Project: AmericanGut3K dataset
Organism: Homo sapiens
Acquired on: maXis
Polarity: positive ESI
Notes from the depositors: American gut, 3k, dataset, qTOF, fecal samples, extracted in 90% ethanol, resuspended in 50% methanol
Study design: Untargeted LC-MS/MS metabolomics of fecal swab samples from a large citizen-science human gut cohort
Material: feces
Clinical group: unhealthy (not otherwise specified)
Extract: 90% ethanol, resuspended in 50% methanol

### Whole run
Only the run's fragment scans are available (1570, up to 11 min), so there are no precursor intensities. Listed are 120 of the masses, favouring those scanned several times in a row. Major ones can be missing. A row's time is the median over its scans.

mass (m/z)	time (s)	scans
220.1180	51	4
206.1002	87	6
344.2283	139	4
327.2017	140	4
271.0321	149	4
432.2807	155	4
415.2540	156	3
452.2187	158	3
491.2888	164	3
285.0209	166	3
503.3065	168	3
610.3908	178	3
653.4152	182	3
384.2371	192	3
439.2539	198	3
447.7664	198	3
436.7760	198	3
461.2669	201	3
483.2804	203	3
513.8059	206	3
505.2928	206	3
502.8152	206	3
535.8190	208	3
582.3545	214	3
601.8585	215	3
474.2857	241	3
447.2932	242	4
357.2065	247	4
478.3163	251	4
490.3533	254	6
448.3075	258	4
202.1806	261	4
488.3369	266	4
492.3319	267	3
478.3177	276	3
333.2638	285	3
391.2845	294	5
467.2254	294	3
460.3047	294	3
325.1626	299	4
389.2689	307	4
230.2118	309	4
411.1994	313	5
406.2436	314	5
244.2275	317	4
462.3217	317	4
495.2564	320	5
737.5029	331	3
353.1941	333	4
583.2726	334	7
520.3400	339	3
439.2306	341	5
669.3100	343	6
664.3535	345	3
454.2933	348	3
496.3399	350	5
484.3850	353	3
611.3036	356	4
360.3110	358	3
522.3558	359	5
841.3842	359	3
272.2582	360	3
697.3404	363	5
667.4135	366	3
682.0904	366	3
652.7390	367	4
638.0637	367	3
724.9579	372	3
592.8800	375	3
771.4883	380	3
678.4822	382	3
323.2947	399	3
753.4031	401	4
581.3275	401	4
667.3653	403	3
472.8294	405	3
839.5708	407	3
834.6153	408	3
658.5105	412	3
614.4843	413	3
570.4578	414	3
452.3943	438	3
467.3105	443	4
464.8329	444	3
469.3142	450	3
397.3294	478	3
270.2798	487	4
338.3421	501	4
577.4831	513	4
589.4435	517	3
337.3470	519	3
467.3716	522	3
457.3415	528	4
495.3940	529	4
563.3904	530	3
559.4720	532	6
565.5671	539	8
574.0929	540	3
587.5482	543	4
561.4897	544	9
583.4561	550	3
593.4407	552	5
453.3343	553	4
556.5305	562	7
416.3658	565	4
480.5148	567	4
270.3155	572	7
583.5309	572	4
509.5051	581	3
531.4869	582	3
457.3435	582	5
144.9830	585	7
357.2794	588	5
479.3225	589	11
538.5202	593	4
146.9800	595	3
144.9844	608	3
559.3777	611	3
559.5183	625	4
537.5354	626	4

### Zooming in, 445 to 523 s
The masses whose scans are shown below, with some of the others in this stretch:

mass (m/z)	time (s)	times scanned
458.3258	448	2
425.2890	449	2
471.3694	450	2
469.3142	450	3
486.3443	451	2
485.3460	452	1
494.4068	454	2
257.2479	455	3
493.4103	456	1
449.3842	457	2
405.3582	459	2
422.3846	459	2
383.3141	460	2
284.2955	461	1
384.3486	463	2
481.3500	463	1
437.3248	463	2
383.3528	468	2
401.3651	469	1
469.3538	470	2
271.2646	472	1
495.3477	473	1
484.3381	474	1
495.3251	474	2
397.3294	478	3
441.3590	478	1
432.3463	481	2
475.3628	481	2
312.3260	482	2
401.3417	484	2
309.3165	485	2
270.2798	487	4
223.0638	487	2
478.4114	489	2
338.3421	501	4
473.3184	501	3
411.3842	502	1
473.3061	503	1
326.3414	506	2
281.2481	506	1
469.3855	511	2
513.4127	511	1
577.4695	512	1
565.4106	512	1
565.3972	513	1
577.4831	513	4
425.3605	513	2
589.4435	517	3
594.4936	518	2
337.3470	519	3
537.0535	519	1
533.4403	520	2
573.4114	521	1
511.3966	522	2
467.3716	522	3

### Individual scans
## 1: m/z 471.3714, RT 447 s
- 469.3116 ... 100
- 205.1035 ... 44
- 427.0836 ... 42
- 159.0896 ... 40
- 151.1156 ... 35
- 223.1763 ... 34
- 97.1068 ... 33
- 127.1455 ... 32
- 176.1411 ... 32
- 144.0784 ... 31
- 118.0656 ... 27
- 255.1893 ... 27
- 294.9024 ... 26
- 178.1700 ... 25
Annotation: Ion formula probably C27H51O6+. A better scan would help confirm this.

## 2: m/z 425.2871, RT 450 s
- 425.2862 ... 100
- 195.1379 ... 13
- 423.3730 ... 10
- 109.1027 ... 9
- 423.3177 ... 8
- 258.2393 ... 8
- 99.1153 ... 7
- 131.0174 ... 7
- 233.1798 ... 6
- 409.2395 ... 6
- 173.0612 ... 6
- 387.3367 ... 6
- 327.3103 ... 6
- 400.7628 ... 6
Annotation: Ion formula probably C22H42NaO6+. A better scan would help confirm this.

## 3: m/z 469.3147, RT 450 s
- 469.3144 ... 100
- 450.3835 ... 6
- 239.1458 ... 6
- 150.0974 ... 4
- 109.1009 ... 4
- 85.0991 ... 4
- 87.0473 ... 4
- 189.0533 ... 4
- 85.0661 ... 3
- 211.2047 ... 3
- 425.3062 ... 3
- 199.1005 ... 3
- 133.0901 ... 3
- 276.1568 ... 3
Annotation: Ion formula probably C26H45O7+. A better scan would help confirm this.

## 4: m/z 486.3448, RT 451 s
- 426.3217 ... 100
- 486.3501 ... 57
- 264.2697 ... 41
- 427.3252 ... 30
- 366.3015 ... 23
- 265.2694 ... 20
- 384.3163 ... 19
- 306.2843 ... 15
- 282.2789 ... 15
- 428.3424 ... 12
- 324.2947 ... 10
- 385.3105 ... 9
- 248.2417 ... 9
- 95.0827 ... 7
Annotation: Likely formula C26H47NO7 ([M+H]+, ion C26H48NO7+). A better scan would help confirm this.
Chance of each structure for C26H47NO7 [M+H]+:
- [(2S,3S,4R)-2-acetamido-3,4-diacetyloxyoctadecyl] acetate, CCCCCCCCCCCCCCC(OC(C)=O)C(OC(C)=O)C(COC(C)=O)NC(C)=O (0.31)
- not listed (0.69)
Annotated peaks:
- 426.3217: C24H44NO5+ (loss of C2H4O2)
- 366.3015: C22H40NO3+
- 282.2789: C18H36NO+
- 264.2697: C18H34N+

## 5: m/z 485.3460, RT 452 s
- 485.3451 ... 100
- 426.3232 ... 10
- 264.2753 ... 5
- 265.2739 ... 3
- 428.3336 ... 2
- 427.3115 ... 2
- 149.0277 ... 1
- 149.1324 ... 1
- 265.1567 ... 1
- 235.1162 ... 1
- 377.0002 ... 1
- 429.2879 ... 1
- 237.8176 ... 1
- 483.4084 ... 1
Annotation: Ion formula probably C27H49O7+. A better scan would help confirm this.

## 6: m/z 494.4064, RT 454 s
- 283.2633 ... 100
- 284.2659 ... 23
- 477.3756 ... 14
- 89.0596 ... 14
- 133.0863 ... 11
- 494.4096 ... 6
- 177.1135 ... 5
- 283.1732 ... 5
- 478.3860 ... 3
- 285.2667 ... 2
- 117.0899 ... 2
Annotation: Ion formula C26H56NO7+; adduct and structure open. Much of the strong signal is not assigned to this ion.

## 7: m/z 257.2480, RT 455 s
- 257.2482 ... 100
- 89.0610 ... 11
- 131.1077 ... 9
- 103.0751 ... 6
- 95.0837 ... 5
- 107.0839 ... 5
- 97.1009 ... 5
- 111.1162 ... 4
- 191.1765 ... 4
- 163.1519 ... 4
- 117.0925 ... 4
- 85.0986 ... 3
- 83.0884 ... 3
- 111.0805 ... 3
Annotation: Ion formula C16H33O2+; adduct and structure open. A better scan would help confirm this.

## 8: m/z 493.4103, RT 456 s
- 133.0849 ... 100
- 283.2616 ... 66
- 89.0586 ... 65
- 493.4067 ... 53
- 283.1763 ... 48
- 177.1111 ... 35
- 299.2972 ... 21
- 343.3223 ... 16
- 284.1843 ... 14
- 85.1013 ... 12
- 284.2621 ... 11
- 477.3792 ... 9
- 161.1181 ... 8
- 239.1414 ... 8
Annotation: Likely formula C27H56O7 ([M+H]+, ion C27H57O7+). Likely class: Organooxygen compounds.
Chance of each structure for C27H56O7 [M+H]+:
- CCCCCCCCCCCCCCCOCCOCCOCCOCCOCCOCCO (0.45)
- not listed (0.55)
Annotated peaks:
- 493.4067: C27H57O7+ precursor
- 477.3792: C26H53O7+ (loss of CH4)
- 283.1763: C12H27O7+
- 85.1013: C6H13+

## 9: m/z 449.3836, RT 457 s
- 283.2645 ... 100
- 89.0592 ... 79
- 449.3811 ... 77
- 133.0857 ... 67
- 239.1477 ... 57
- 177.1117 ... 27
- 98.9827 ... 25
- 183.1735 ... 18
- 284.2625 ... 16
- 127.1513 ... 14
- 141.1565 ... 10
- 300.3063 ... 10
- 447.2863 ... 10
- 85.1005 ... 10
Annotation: Likely formula C25H52O6 ([M+H]+, ion C25H53O6+). A better scan would help confirm this.
Chance of each structure for C25H52O6 [M+H]+:
- CCCCCCCCCCCCCCCOCCOCCOCCOCCOCCO (0.28)
- CCCCCCCCOCCOCCOCCOCCOCCOCCCCCCC (0.03)
- not listed (0.69)
Annotated peaks:
- 449.3811: C25H53O6+ precursor
- 239.1477: C10H23O6+
- 183.1735: C12H23O+
- 85.1005: C6H13+

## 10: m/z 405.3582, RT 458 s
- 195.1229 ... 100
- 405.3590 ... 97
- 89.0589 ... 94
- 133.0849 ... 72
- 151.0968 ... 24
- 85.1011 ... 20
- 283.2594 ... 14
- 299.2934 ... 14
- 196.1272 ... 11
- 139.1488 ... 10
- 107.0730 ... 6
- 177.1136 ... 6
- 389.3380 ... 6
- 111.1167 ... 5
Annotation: Ion formula C23H49O5+; adduct and structure open.
Annotated peaks:
- 405.3590: C23H49O5+ precursor
- 299.2934: C19H39O2+
- 195.1229: C8H19O5+
- 151.0968: C6H15O4+
- 139.1488: C10H19+
- 111.1167: C8H15+
- 85.1011: C6H13+

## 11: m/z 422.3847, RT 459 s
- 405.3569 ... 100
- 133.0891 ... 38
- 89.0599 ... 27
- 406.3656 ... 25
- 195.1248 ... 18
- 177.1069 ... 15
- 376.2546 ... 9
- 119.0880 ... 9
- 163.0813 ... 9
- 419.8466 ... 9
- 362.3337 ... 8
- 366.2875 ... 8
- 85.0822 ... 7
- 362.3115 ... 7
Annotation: Likely formula C23H48O5 ([M+NH4]+, ion C23H52NO5+). A better scan would help confirm this.
Chance of each structure for C23H48O5 [M+NH4]+:
- 2-[2-[2-(2-pentadecoxyethoxy)ethoxy]ethoxy]ethanol, CCCCCCCCCCCCCCCOCCOCCOCCOCCO (0.43)
- not listed (0.57)
Annotated peaks:
- 405.3569: C23H49O5+ (loss of NH3)

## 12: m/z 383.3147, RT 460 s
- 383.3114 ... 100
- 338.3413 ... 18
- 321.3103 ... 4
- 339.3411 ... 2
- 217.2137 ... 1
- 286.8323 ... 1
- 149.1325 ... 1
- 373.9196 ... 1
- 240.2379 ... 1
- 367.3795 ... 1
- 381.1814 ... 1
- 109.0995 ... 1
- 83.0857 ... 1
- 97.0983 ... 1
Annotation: Ion formula probably C21H44NaO4+. This ion alone may not settle the call.

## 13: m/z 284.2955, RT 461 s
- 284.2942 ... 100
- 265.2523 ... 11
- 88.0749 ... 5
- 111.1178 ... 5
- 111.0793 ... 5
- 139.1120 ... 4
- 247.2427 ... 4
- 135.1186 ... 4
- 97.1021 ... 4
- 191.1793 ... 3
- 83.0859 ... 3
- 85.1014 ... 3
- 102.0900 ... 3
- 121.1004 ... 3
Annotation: Ion formula probably C18H38NO+.

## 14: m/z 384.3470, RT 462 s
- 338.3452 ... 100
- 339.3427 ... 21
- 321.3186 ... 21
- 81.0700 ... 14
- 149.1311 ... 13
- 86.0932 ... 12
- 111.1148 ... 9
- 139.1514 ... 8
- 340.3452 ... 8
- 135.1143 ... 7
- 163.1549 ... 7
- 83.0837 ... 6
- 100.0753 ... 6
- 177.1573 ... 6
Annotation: Ion formula C23H46NO3+; adduct and structure open.

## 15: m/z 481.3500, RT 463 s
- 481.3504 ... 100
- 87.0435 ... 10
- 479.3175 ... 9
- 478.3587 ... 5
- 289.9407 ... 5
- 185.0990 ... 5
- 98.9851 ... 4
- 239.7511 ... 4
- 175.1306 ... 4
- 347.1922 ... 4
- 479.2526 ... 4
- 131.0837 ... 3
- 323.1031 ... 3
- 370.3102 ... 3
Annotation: Ion formula probably C26H50NaO6+. This ion alone may not settle the call.

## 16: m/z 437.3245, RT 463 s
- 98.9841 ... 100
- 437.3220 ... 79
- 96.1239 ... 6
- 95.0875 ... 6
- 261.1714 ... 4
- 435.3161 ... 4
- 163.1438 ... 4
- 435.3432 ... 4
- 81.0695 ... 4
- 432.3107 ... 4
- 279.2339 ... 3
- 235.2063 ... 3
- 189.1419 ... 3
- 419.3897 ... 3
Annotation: Ion formula probably C24H46NaO5+. This ion alone may not settle the call.

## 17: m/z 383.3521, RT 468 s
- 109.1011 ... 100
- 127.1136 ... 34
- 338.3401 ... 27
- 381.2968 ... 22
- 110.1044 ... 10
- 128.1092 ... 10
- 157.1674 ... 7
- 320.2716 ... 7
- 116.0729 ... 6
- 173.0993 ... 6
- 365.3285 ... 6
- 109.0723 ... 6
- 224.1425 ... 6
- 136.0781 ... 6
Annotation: Ion formula C24H47O3+; adduct and structure open. A better scan would help confirm this.
Annotated peaks:
- 109.1011: C8H13+

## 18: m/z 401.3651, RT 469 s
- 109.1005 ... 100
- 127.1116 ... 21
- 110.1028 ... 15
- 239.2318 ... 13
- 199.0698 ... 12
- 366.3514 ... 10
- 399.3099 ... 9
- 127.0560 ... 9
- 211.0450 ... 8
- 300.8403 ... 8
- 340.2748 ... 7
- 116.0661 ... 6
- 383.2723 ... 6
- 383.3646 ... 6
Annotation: Ion formula probably C24H49O4+. This ion alone may not settle the call.
Annotated peaks:
- 127.1116: C8H15O+
- 109.1005: C8H13+

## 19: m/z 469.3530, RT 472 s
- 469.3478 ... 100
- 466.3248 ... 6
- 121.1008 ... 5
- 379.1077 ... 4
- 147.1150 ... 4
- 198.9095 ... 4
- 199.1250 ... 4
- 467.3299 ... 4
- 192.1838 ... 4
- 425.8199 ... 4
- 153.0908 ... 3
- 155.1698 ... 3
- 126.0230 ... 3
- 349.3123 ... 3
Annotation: Ion formula probably C27H49O6+.

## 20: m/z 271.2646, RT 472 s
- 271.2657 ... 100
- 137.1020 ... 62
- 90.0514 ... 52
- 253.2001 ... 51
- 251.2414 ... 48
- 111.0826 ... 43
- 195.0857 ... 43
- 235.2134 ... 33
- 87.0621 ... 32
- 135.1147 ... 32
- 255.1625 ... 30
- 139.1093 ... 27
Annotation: Ion formula probably C17H35O2+. A better scan would help confirm this.

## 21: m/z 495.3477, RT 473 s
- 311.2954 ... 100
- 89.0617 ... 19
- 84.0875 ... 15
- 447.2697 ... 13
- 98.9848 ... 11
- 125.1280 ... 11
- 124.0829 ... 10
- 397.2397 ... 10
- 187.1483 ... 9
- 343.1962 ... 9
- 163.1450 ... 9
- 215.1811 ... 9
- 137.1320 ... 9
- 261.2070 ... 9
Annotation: Ion formula probably C32H47O4+. A better scan would help confirm this.
Annotated peaks:
- 311.2954: C20H39O2+
- 261.2070: C14H29O4+
- 187.1483: C14H19+
- 137.1320: C10H17+

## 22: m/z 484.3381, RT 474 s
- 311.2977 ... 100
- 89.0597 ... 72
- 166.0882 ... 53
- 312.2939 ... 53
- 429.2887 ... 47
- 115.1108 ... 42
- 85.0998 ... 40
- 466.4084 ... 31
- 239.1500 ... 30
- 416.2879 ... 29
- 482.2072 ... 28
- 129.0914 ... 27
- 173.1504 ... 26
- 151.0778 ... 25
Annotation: Low-mass fragments fit 129.0914 C7H13O2+, 89.0597 C4H9O2+.

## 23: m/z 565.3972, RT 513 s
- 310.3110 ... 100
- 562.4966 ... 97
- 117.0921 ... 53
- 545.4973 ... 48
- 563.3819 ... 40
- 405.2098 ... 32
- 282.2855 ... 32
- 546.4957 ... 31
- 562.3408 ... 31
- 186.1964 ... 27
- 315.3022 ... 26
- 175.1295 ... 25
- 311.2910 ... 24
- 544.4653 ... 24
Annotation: Unknown.

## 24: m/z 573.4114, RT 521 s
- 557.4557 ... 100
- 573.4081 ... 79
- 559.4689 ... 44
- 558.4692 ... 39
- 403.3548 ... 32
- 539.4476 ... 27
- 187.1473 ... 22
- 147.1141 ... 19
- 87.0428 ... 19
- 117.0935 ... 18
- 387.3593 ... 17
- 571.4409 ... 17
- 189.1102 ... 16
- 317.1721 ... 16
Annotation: Low-mass fragments fit 87.0428 C4H7O2+.

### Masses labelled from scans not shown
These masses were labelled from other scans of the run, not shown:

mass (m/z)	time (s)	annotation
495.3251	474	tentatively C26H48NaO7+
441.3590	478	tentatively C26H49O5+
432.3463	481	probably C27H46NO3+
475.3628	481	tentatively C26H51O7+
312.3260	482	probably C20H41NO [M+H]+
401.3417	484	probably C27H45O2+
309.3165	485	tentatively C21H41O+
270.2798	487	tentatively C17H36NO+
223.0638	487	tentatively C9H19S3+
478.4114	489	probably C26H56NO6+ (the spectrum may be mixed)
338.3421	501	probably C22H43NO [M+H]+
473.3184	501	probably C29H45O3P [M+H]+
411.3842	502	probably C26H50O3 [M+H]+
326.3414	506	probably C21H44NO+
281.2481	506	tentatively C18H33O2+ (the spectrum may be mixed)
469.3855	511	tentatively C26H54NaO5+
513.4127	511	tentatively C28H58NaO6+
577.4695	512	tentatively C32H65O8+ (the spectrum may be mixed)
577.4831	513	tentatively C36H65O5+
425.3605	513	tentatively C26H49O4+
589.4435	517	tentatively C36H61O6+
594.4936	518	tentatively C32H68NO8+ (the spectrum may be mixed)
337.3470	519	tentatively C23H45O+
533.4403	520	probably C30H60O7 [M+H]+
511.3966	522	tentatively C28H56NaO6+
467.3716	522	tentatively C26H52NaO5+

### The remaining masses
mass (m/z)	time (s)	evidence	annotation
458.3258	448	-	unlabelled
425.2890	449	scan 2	tentatively C22H42NaO6+
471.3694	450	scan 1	tentatively C27H51O6+
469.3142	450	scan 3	tentatively C26H45O7+
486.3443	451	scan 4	probably C26H47NO7 [M+H]+
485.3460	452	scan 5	tentatively C27H49O7+
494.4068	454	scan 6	probably C26H56NO7+ (the spectrum may be mixed)
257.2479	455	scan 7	probably C16H33O2+
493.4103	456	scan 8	probably C27H56O7 [M+H]+
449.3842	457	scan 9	probably C25H52O6 [M+H]+
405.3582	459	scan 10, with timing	probably [M+H]+ of the molecule that gives 422.3846 (C23H48O5)
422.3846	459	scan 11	probably C23H48O5 [M+NH4]+
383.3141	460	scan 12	tentatively C21H44NaO4+
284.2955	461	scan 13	tentatively C18H38NO+
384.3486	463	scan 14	probably C23H46NO3+
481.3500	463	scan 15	tentatively C26H50NaO6+
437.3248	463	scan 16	tentatively C24H46NaO5+
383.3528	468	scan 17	probably C24H47O3+
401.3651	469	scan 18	tentatively C24H49O4+
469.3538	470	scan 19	tentatively C27H49O6+
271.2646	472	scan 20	tentatively C17H35O2+
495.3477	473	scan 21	tentatively C32H47O4+
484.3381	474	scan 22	unlabelled
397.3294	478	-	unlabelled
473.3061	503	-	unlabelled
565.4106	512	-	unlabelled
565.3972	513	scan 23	unlabelled
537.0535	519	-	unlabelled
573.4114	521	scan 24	unlabelled

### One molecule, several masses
- At 459 s, 2 masses probably come from one molecule, C23H48O5: 422.3846 [M+NH4]+ and 405.3582 [M+H]+.